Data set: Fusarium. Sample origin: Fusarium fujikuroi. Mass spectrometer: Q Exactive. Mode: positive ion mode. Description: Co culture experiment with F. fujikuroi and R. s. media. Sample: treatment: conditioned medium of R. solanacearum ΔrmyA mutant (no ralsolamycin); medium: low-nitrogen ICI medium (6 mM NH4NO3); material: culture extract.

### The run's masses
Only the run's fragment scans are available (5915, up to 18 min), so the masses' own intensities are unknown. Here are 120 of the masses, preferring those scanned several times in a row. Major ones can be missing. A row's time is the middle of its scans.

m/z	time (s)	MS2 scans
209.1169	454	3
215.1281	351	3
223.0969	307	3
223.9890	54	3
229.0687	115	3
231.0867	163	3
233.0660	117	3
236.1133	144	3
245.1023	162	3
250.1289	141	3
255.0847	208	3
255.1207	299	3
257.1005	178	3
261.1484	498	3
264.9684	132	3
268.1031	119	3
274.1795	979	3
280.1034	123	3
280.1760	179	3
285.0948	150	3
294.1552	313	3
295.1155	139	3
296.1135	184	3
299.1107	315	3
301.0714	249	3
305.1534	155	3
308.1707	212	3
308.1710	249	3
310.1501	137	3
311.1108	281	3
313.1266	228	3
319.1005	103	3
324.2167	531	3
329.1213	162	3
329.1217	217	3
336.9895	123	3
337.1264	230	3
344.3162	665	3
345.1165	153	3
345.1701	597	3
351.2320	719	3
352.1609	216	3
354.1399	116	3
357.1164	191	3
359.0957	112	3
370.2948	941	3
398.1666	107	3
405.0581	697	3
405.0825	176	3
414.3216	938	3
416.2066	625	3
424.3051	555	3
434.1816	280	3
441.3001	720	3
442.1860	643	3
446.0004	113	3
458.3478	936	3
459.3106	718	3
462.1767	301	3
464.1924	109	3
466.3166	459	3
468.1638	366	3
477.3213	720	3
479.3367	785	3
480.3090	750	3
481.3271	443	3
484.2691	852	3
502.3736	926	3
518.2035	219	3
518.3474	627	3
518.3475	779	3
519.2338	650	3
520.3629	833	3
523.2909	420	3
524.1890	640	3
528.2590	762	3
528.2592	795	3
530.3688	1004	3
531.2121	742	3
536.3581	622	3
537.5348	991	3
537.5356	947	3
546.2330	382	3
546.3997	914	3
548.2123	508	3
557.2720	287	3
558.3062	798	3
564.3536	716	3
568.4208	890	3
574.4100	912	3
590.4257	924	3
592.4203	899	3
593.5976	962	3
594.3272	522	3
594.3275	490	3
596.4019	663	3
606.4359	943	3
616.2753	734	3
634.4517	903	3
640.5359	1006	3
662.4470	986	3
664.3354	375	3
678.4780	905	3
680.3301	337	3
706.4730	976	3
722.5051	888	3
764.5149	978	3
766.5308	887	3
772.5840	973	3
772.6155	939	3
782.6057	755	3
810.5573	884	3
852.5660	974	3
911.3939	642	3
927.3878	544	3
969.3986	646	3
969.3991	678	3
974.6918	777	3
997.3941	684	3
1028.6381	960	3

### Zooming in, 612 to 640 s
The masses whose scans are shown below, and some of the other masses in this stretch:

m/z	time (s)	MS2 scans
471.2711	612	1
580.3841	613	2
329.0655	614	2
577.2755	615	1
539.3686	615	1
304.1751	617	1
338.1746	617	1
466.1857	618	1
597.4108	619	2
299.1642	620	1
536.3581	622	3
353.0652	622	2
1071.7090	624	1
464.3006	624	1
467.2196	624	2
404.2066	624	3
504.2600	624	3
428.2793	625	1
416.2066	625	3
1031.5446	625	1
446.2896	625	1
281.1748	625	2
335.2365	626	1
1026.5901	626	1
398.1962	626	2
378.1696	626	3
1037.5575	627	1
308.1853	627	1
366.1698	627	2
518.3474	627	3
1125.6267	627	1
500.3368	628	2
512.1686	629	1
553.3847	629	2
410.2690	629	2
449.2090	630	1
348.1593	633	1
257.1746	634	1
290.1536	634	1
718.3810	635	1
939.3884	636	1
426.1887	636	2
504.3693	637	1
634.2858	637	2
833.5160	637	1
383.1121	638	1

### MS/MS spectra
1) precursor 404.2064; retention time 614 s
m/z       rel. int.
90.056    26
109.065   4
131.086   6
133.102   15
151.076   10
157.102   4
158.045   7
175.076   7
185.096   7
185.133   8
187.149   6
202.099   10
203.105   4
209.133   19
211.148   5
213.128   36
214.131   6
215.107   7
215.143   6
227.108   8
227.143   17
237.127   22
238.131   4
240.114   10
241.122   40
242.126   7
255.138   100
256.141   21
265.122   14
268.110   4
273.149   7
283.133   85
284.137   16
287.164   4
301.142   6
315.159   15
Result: C22H30NO6+; most likely C22H29NO6 as [M+H]+. No structure assigned.
Fragment ions:
- 90.056 C3H8NO2+
- 109.065 C7H9O+
- 131.086 C10H11+
- 133.102 C10H13+
- 151.076 C9H11O2+
- 157.102 C12H13+
- 158.045 C6H8NO4+
- 175.076 C11H11O2+
- 185.096 C13H13O+
- 185.133 C14H17+
- 187.149 C14H19+
- 202.099 C13H14O2+•
- 209.133 C16H17+
- 211.148 C16H19+
- 213.128 C15H17O+
- 215.107 C14H15O2+
- 215.143 C15H19O+
- 227.108 C15H15O2+
- 227.143 C16H19O+
- 237.127 C17H17O+
- 240.114 C16H16O2+•
- 255.138 C17H19O2+
- 273.149 C17H21O3+
- 283.133 C18H19O3+
- 287.164 C18H23O3+
- 315.159 C19H23O4+

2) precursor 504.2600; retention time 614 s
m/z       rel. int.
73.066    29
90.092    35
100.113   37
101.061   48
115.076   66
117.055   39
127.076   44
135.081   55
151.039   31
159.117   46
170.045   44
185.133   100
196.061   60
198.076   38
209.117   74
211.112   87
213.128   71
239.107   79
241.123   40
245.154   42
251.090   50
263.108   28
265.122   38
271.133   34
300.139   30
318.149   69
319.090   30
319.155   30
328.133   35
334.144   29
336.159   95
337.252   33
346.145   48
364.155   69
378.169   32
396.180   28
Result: C27H38NO8+; most likely C27H37NO8 as [M+H]+. No structure assigned.
Fragment ions:
- 73.066 C4H9O+
- 90.092 C4H12NO+
- 100.113 C6H14N+
- 101.061 C5H9O2+
- 115.076 C6H11O2+
- 117.055 C5H9O3+
- 127.076 C7H11O2+
- 135.081 C9H11O+
- 151.039 C8H7O3+
- 159.117 C12H15+
- 170.045 C7H8NO4+
- 185.133 C14H17+
- 196.061 C9H10NO4+
- 198.076 C9H12NO4+
- 209.117 C12H17O3+
- 211.112 C15H15O+
- 213.128 C15H17O+
- 239.107 C16H15O2+
- 241.123 C16H17O2+
- 245.154 C16H21O2+
- 263.108 C18H15O2+
- 271.133 C17H19O3+
- 328.133 C19H20O5+•
- 336.159 C18H24O6+•
- 364.155 C19H24O7+•
- 378.169 C20H26O7+•
- 396.180 C20H28O8+•

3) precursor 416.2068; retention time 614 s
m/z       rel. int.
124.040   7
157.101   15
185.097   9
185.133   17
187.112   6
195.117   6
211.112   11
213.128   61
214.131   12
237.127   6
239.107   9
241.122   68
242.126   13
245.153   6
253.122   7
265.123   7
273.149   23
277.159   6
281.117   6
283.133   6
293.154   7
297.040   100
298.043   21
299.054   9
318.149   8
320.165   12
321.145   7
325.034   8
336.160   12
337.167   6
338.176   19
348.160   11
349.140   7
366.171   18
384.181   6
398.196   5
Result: Ion formula C23H30NO6+; adduct and structure open.
Fragment ions:
- 124.040 C6H6NO2+
- 157.101 C12H13+
- 185.097 C13H13O+
- 185.133 C14H17+
- 187.112 C13H15O+
- 195.117 C15H15+
- 211.112 C15H15O+
- 213.128 C15H17O+
- 239.107 C16H15O2+
- 241.122 C16H17O2+
- 253.122 C17H17O2+
- 265.123 C18H17O2+
- 273.149 C17H21O3+
- 277.159 C20H21O+
- 293.154 C20H21O2+
- 318.149 C21H20NO2+
- 320.165 C21H22NO2+
- 336.160 C21H22NO3+
- 337.167 C18H25O6+
- 338.176 C21H24NO3+
- 348.160 C22H22NO3+
- 366.171 C22H24NO4+
- 384.181 C22H26NO5+

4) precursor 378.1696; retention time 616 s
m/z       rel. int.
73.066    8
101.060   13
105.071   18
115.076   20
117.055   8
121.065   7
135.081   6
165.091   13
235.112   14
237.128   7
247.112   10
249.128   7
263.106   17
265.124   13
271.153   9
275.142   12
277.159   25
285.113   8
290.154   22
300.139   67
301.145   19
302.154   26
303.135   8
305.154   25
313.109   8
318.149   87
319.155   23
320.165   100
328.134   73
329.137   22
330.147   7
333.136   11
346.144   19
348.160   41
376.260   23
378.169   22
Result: Best ion formula, uncertain: C23H24NO4+.
Fragment ions:
- 73.066 C4H9O+
- 101.060 C5H9O2+
- 105.071 C8H9+
- 115.076 C6H11O2+
- 117.055 C5H9O3+
- 121.065 C8H9O+
- 135.081 C9H11O+
- 165.091 C10H13O2+
- 235.112 C17H15O+
- 237.128 C17H17O+
- 247.112 C18H15O+
- 249.128 C18H17O+
- 265.124 C18H17O2+
- 277.159 C20H21O+
- 285.113 C17H17O4+
- 290.154 C20H20NO+
- 300.139 C21H18NO+
- 301.145 C18H21O4+
- 302.154 C21H20NO+
- 305.154 C21H21O2+
- 318.149 C21H20NO2+
- 320.165 C21H22NO2+
- 328.134 C22H18NO2+
- 333.136 C21H19NO3+•
- 346.144 C22H20NO3+
- 348.160 C22H22NO3+
- 378.169 C23H24NO4+ precursor

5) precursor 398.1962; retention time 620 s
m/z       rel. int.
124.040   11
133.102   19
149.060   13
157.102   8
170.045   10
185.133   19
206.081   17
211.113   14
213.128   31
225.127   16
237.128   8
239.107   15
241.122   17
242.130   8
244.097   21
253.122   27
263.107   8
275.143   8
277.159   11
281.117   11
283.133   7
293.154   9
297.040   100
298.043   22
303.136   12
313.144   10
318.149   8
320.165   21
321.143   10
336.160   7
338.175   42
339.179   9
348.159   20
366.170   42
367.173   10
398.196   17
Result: C23H28NO5+; most likely C23H27NO5 as [M+H]+. No structure assigned.
Fragment ions:
- 124.040 C6H6NO2+
- 133.102 C10H13+
- 149.060 C9H9O2+
- 157.102 C12H13+
- 170.045 C7H8NO4+
- 185.133 C14H17+
- 206.081 C11H12NO3+
- 211.113 C15H15O+
- 213.128 C15H17O+
- 225.127 C16H17O+
- 237.128 C17H17O+
- 239.107 C16H15O2+
- 241.122 C16H17O2+
- 244.097 C14H14NO3+
- 253.122 C17H17O2+
- 263.107 C18H15O2+
- 275.143 C20H19O+
- 277.159 C20H21O+
- 281.117 C18H17O3+
- 283.133 C18H19O3+
- 293.154 C20H21O2+
- 313.144 C19H21O4+
- 318.149 C21H20NO2+
- 320.165 C21H22NO2+
- 336.160 C21H22NO3+
- 338.175 C21H24NO3+
- 348.159 C22H22NO3+
- 366.170 C22H24NO4+
- 398.196 C23H28NO5+ precursor

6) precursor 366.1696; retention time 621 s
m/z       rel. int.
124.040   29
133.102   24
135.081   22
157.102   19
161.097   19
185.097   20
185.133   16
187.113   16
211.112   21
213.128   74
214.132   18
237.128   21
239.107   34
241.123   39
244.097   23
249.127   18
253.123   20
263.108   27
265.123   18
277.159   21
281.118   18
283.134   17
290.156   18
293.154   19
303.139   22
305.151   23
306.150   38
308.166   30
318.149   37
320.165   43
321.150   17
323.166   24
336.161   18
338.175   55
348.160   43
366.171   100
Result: Ion formula C22H24NO4+; adduct and structure open.
Fragment ions:
- 124.040 C6H6NO2+
- 133.102 C10H13+
- 135.081 C9H11O+
- 157.102 C12H13+
- 161.097 C11H13O+
- 185.097 C13H13O+
- 185.133 C14H17+
- 187.113 C13H15O+
- 211.112 C15H15O+
- 213.128 C15H17O+
- 237.128 C17H17O+
- 239.107 C16H15O2+
- 241.123 C16H17O2+
- 244.097 C14H14NO3+
- 249.127 C18H17O+
- 253.123 C17H17O2+
- 263.108 C18H15O2+
- 265.123 C18H17O2+
- 277.159 C20H21O+
- 281.118 C18H17O3+
- 283.134 C18H19O3+
- 290.156 C20H20NO+
- 293.154 C20H21O2+
- 303.139 C21H19O2+
- 306.150 C20H20NO2+
- 308.166 C20H22NO2+
- 318.149 C21H20NO2+
- 320.165 C21H22NO2+
- 321.150 C21H21O3+
- 323.166 C21H23O3+
- 336.161 C21H22NO3+
- 338.175 C21H24NO3+
- 348.160 C22H22NO3+
- 366.171 C22H24NO4+ precursor

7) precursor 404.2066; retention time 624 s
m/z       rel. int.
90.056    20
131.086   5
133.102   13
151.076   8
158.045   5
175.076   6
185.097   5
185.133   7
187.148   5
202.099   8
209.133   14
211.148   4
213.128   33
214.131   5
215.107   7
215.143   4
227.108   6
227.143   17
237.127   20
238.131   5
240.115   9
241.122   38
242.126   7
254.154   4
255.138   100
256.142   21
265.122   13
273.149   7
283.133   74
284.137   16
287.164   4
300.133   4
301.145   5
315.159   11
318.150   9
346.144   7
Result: C22H30NO6+; most likely C22H29NO6 as [M+H]+. No structure assigned.
Fragment ions:
- 90.056 C3H8NO2+
- 131.086 C10H11+
- 133.102 C10H13+
- 151.076 C9H11O2+
- 158.045 C6H8NO4+
- 175.076 C11H11O2+
- 185.097 C13H13O+
- 185.133 C14H17+
- 187.148 C14H19+
- 209.133 C16H17+
- 211.148 C16H19+
- 213.128 C15H17O+
- 215.107 C14H15O2+
- 215.143 C15H19O+
- 227.108 C15H15O2+
- 227.143 C16H19O+
- 237.127 C17H17O+
- 241.122 C16H17O2+
- 254.154 C17H20NO+
- 255.138 C17H19O2+
- 273.149 C17H21O3+
- 283.133 C18H19O3+
- 301.145 C18H21O4+
- 315.159 C19H23O4+
- 318.150 C21H20NO2+

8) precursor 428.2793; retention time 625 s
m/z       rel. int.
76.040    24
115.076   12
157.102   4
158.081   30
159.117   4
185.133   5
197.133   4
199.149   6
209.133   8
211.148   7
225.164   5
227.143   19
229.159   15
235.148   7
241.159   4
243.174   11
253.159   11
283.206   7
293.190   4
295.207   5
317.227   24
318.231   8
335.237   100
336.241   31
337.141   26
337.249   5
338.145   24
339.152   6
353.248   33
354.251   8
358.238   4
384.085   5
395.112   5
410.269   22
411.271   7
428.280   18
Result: Ion formula C26H38NO4+; adduct and structure open. Likely class: Steroids and steroid derivatives.
Fragment ions:
- 76.040 C2H6NO2+
- 115.076 C6H11O2+
- 157.102 C12H13+
- 158.081 C7H12NO3+
- 159.117 C12H15+
- 185.133 C14H17+
- 197.133 C15H17+
- 199.149 C15H19+
- 209.133 C16H17+
- 211.148 C16H19+
- 225.164 C17H21+
- 227.143 C16H19O+
- 229.159 C16H21O+
- 235.148 C18H19+
- 241.159 C17H21O+
- 253.159 C18H21O+
- 283.206 C20H27O+
- 293.190 C21H25O+
- 295.207 C21H27O+
- 317.227 C24H29+
- 335.237 C24H31O+
- 353.248 C24H33O2+
- 358.238 C22H32NO3+
- 410.269 C26H36NO3+
- 428.280 C26H38NO4+ precursor

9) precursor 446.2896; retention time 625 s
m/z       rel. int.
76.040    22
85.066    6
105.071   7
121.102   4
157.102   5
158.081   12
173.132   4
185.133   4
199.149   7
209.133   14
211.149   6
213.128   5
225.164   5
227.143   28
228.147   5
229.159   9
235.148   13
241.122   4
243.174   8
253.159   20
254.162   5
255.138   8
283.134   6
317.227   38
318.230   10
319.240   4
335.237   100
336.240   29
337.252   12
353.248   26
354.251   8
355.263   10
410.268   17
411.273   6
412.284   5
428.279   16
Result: [M+H-H2O]+ of C26H41NO6; a weak lead is 7-oxo-glycodeoxycholate, CC(CCC(=O)NCC(=O)O)C1CCC2C3C(=O)CC4CC(O)CCC4(C)C3CC(O)C12C or something close to it. Likely class: Steroids and steroid derivatives.
Possible structures for C26H41NO6 [M+H-H2O]+ (probability):
- 7-oxo-glycodeoxycholate, CC(CCC(=O)NCC(=O)O)C1CCC2C3C(=O)CC4CC(O)CCC4(C)C3CC(O)C12C 0.24
- not listed 0.76
Fragment ions:
- 76.040 C2H6NO2+
- 85.066 C5H9O+
- 105.071 C8H9+
- 121.102 C9H13+
- 157.102 C12H13+
- 158.081 C7H12NO3+
- 173.132 C13H17+
- 185.133 C14H17+
- 199.149 C15H19+
- 209.133 C16H17+
- 211.149 C16H19+
- 213.128 C15H17O+
- 225.164 C17H21+
- 227.143 C16H19O+
- 229.159 C16H21O+
- 235.148 C18H19+
- 243.174 C17H23O+
- 253.159 C18H21O+
- 255.138 C17H19O2+
- 317.227 C24H29+
- 335.237 C24H31O+
- 353.248 C24H33O2+
- 355.263 C24H35O2+

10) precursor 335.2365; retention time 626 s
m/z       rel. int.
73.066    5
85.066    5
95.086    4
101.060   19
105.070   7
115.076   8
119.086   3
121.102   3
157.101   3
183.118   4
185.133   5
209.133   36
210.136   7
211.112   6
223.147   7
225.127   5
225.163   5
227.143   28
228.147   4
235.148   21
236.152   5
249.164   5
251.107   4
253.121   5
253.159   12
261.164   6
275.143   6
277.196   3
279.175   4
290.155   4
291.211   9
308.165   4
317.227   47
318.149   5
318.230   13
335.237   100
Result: Best ion formula, uncertain: C24H31O+.
Fragment ions:
- 73.066 C4H9O+
- 85.066 C5H9O+
- 95.086 C7H11+
- 105.070 C8H9+
- 119.086 C9H11+
- 121.102 C9H13+
- 157.101 C12H13+
- 183.118 C14H15+
- 185.133 C14H17+
- 209.133 C16H17+
- 211.112 C15H15O+
- 225.127 C16H17O+
- 227.143 C16H19O+
- 235.148 C18H19+
- 249.164 C19H21+
- 253.159 C18H21O+
- 261.164 C20H21+
- 277.196 C21H25+
- 279.175 C20H23O+
- 291.211 C22H27+
- 317.227 C24H29+
- 335.237 C24H31O+ precursor

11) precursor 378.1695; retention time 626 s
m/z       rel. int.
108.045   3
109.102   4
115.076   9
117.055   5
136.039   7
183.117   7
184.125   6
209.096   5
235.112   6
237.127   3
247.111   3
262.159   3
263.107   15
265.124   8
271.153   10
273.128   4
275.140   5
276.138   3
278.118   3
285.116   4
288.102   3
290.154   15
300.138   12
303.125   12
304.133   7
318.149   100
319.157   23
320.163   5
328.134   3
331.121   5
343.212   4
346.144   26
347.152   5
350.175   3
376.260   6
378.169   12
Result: Best ion formula, uncertain: C23H24NO4+.
Fragment ions:
- 115.076 C6H11O2+
- 117.055 C5H9O3+
- 136.039 C7H6NO2+
- 183.117 C14H15+
- 209.096 C15H13O+
- 235.112 C17H15O+
- 263.107 C18H15O2+
- 265.124 C18H17O2+
- 273.128 C20H17O+
- 300.138 C18H20O4+•
- 303.125 C20H17NO2+•
- 304.133 C20H18NO2+
- 318.149 C21H20NO2+
- 319.157 C21H21NO2+•
- 346.144 C22H20NO3+
- 378.169 C23H24NO4+ precursor

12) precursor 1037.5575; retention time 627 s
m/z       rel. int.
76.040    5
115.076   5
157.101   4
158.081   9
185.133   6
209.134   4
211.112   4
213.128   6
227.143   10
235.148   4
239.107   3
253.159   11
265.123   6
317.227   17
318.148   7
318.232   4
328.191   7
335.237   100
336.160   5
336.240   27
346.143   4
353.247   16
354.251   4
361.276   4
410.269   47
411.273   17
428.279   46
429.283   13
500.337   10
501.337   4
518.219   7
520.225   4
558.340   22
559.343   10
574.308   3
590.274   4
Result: Fragments with one fitting formula: 115.076 C6H11O2+, 76.040 C2H6NO2+. No formula scored well. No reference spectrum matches.

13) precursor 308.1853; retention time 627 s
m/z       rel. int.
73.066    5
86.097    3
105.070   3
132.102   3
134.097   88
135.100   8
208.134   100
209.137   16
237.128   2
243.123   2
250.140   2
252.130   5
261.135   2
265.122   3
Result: C17H26NO4+; most likely C17H25NO4 as [M+H]+. No structure assigned. Likely class: Carboxylic acids and derivatives.
Fragment ions:
- 73.066 C4H9O+
- 134.097 C9H12N+
- 208.134 C12H18NO2+

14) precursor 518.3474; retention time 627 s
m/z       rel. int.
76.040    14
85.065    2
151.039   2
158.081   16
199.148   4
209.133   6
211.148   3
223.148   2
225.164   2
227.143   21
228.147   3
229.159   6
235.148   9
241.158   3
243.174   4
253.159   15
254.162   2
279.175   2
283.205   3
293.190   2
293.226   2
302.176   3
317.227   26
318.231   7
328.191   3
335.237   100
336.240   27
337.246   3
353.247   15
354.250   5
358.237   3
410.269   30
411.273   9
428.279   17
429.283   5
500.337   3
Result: Best ion formula, uncertain: C30H48NO6+.

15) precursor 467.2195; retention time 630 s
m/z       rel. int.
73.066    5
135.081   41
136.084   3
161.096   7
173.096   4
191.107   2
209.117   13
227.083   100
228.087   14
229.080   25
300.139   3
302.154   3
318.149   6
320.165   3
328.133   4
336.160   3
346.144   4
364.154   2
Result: C25H36ClO6+; most likely C25H35ClO6 as [M+H]+. No structure assigned. Likely class: Benzene and substituted derivatives.
Possible structures for C25H35ClO6 [M+H]+ (probability):
- CC(C)(c1ccc(OCC(O)CCl)cc1)c1ccc(OCC(O)COCCCCO)cc1 0.16
- CCOCCOCC(O)COc1ccc(C(C)(C)c2ccc(OCC(O)CCl)cc2)cc1 (in silico) 0.03
- COCC(C)OCC(O)COc1ccc(C(C)(C)c2ccc(OCC(O)CCl)cc2)cc1 (in silico) 0.03
- not listed 0.78
Fragment ions:
- 73.066 C4H9O+
- 135.081 C9H11O+
- 161.096 C11H13O+
- 173.096 C12H13O+
- 209.117 C12H17O3+
- 227.083 C12H16ClO2+

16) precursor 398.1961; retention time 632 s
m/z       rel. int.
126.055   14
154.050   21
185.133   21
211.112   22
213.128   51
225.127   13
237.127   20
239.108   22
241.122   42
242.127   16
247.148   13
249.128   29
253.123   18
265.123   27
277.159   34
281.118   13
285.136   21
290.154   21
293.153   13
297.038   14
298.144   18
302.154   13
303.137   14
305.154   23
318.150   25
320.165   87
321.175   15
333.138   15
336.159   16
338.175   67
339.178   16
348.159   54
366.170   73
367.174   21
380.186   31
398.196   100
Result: Ion formula C23H28NO5+; adduct and structure open.
Fragment ions:
- 126.055 C6H8NO2+
- 154.050 C7H8NO3+
- 185.133 C14H17+
- 211.112 C15H15O+
- 213.128 C15H17O+
- 237.127 C17H17O+
- 239.108 C16H15O2+
- 241.122 C16H17O2+
- 247.148 C19H19+
- 249.128 C18H17O+
- 253.123 C17H17O2+
- 265.123 C18H17O2+
- 277.159 C20H21O+
- 281.118 C18H17O3+
- 285.136 C17H19NO3+•
- 290.154 C20H20NO+
- 293.153 C20H21O2+
- 298.144 C18H20NO3+
- 302.154 C21H20NO+
- 305.154 C21H21O2+
- 318.150 C21H20NO2+
- 320.165 C21H22NO2+
- 321.175 C21H23NO2+•
- 333.138 C21H19NO3+•
- 338.175 C21H24NO3+
- 348.159 C22H22NO3+
- 366.170 C22H24NO4+
- 380.186 C23H26NO4+
- 398.196 C23H28NO5+ precursor

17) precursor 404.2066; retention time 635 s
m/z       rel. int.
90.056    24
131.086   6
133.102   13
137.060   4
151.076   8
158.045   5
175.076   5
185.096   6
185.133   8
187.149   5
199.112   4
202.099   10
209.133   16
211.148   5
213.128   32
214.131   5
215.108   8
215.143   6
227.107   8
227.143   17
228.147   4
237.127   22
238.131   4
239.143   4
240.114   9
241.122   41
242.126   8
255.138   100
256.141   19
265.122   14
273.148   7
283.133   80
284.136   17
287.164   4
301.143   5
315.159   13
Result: C22H30NO6+; most likely C22H29NO6 as [M+H]+. No structure assigned.
Fragment ions:
- 90.056 C3H8NO2+
- 131.086 C10H11+
- 133.102 C10H13+
- 151.076 C9H11O2+
- 158.045 C6H8NO4+
- 175.076 C11H11O2+
- 185.096 C13H13O+
- 185.133 C14H17+
- 187.149 C14H19+
- 199.112 C14H15O+
- 202.099 C13H14O2+•
- 209.133 C16H17+
- 211.148 C16H19+
- 213.128 C15H17O+
- 215.108 C14H15O2+
- 215.143 C15H19O+
- 227.107 C15H15O2+
- 227.143 C16H19O+
- 237.127 C17H17O+
- 239.143 C17H19O+
- 255.138 C17H19O2+
- 273.148 C17H21O3+
- 283.133 C18H19O3+
- 301.143 C18H21O4+
- 315.159 C19H23O4+

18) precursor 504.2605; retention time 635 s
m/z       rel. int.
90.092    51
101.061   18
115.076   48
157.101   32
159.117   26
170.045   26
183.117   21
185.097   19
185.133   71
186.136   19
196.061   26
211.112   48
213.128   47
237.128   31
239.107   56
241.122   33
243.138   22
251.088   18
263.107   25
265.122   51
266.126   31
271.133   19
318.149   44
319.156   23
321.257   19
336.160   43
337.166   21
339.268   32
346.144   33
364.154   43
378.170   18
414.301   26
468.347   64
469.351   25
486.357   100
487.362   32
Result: C27H38NO8+; most likely C27H37NO8 as [M+H]+. No structure assigned. This scan alone may not settle the call.
Fragment ions:
- 90.092 C4H12NO+
- 101.061 C5H9O2+
- 115.076 C6H11O2+
- 157.101 C12H13+
- 159.117 C12H15+
- 170.045 C7H8NO4+
- 183.117 C14H15+
- 185.097 C13H13O+
- 185.133 C14H17+
- 196.061 C9H10NO4+
- 211.112 C15H15O+
- 213.128 C15H17O+
- 237.128 C17H17O+
- 239.107 C16H15O2+
- 241.122 C16H17O2+
- 243.138 C16H19O2+
- 263.107 C18H15O2+
- 265.122 C18H17O2+
- 271.133 C17H19O3+
- 319.156 C18H23O5+
- 346.144 C19H22O6+•
- 364.154 C19H24O7+•
- 378.170 C20H26O7+•

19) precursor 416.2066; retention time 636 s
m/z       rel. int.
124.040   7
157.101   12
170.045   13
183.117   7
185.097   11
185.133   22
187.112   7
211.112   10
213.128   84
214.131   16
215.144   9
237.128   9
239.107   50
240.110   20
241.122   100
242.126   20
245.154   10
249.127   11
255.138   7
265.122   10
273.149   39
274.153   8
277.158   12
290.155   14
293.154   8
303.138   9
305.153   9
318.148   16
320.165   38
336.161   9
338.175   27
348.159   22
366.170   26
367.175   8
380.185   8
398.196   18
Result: [M+H]+ of C23H29NO6; a weak lead is CC=C(C=C(C)C=C(C)C=CC=C(C)C(=O)C1C(=O)NC2(O)CCOC12)C(=O)OC or something close to it.
Possible structures for C23H29NO6 [M+H]+ (probability):
- CC=C(C=C(C)C=C(C)C=CC=C(C)C(=O)C1C(=O)NC2(O)CCOC12)C(=O)OC 0.41
- not listed 0.59
Fragment ions:
- 124.040 C6H6NO2+
- 157.101 C12H13+
- 170.045 C7H8NO4+
- 183.117 C14H15+
- 185.097 C13H13O+
- 185.133 C14H17+
- 187.112 C13H15O+
- 211.112 C15H15O+
- 213.128 C15H17O+
- 215.144 C15H19O+
- 237.128 C17H17O+
- 239.107 C16H15O2+
- 241.122 C16H17O2+
- 245.154 C16H21O2+
- 249.127 C18H17O+
- 255.138 C17H19O2+
- 265.122 C18H17O2+
- 273.149 C17H21O3+
- 290.155 C20H20NO+
- 293.154 C20H21O2+
- 318.148 C18H22O5+•
- 320.165 C21H22NO2+
- 336.161 C21H22NO3+
- 338.175 C21H24NO3+
- 348.159 C22H22NO3+
- 366.170 C22H24NO4+
- 398.196 C23H28NO5+

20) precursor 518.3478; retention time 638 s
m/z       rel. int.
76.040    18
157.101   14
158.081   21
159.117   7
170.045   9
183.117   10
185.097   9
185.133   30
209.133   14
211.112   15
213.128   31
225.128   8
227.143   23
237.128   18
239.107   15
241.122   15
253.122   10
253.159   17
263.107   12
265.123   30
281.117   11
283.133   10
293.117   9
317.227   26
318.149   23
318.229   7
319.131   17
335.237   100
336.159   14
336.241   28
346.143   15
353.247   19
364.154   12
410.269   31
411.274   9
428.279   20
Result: Fragments with one fitting formula: 159.117 C12H15+, 157.101 C12H13+, 76.040 C2H6NO2+. No formula scored well. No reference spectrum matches.

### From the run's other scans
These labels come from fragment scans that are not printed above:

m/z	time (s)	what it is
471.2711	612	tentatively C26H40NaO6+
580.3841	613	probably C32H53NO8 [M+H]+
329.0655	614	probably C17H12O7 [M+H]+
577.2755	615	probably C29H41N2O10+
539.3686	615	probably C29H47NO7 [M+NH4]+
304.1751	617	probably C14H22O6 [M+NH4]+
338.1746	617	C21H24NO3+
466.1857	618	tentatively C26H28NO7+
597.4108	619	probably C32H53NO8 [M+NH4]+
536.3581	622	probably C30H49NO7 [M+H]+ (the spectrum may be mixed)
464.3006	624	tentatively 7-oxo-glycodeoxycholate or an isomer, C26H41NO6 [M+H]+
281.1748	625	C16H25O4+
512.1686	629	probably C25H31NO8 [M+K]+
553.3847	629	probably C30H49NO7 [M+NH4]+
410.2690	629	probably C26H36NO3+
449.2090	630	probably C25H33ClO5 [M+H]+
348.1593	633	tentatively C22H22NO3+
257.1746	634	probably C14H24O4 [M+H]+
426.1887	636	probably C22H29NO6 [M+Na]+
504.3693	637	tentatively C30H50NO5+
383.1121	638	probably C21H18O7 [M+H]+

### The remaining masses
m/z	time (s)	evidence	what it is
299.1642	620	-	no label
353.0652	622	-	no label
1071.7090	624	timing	probably [2M+H]+ of the molecule that gives 536.3581 (C30H49NO7)
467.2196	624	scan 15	probably C25H35ClO6 [M+H]+
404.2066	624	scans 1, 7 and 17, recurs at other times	probably C22H29NO6 [M+H]+ (perhaps background, or a peak's tail)
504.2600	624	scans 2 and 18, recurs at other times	probably C27H37NO8 [M+H]+ (perhaps background, or a peak's tail)
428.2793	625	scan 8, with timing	probably [M+H-2H2O]+ of the molecule that gives 464.3006 (tentatively 7-oxo-glycodeoxycholate or an isomer)
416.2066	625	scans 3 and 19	tentatively CC=C(C=C(C)C=C(C)C=CC=C(C)C(=O)C1C(=O)NC2(O)CCOC12)C(=O)OC or an isomer, C23H29NO6 [M+H]+
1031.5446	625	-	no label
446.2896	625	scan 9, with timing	probably [M+H-H2O]+ of the molecule that gives 464.3006 (tentatively 7-oxo-glycodeoxycholate or an isomer)
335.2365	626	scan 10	tentatively C24H31O+
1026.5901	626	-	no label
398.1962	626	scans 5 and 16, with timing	probably [M+H-H2O]+ of the molecule that gives 416.2066 (C23H29NO6)
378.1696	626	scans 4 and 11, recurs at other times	tentatively C23H24NO4+ (perhaps background, or a peak's tail)
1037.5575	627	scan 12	no label
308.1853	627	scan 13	probably C17H25NO4 [M+H]+
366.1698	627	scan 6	C22H24NO4+
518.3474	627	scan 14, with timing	probably [M+H-H2O]+ of the molecule that gives 536.3581 (C30H49NO7)
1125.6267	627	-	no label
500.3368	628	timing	probably [M+H-2H2O]+ of the molecule that gives 553.3847 (C30H49NO7)
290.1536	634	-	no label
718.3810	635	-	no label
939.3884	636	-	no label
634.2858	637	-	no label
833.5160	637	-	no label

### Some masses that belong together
- At 622 s, 3 masses probably come from one molecule, C30H49NO7: 536.3581 [M+H]+, 518.3474 [M+H-H2O]+ and 1071.7090 [2M+H]+.
- At 624 s, 3 masses probably come from one molecule, tentatively 7-oxo-glycodeoxycholate or an isomer (C26H41NO6): 464.3006 [M+H]+, 446.2896 [M+H-H2O]+ and 428.2793 [M+H-2H2O]+.
- At 625 s, 2 masses probably come from one molecule, tentatively CC=C(C=C(C)C=C(C)C=CC=C(C)C(=O)C1C(=O)NC2(O)CCOC12)C(=O)OC or an isomer (C23H29NO6): 416.2066 [M+H]+ and 398.1962 [M+H-H2O]+.
- At 629 s, 2 masses probably come from one molecule, C30H49NO7: 553.3847 [M+NH4]+ and 500.3368 [M+H-2H2O]+.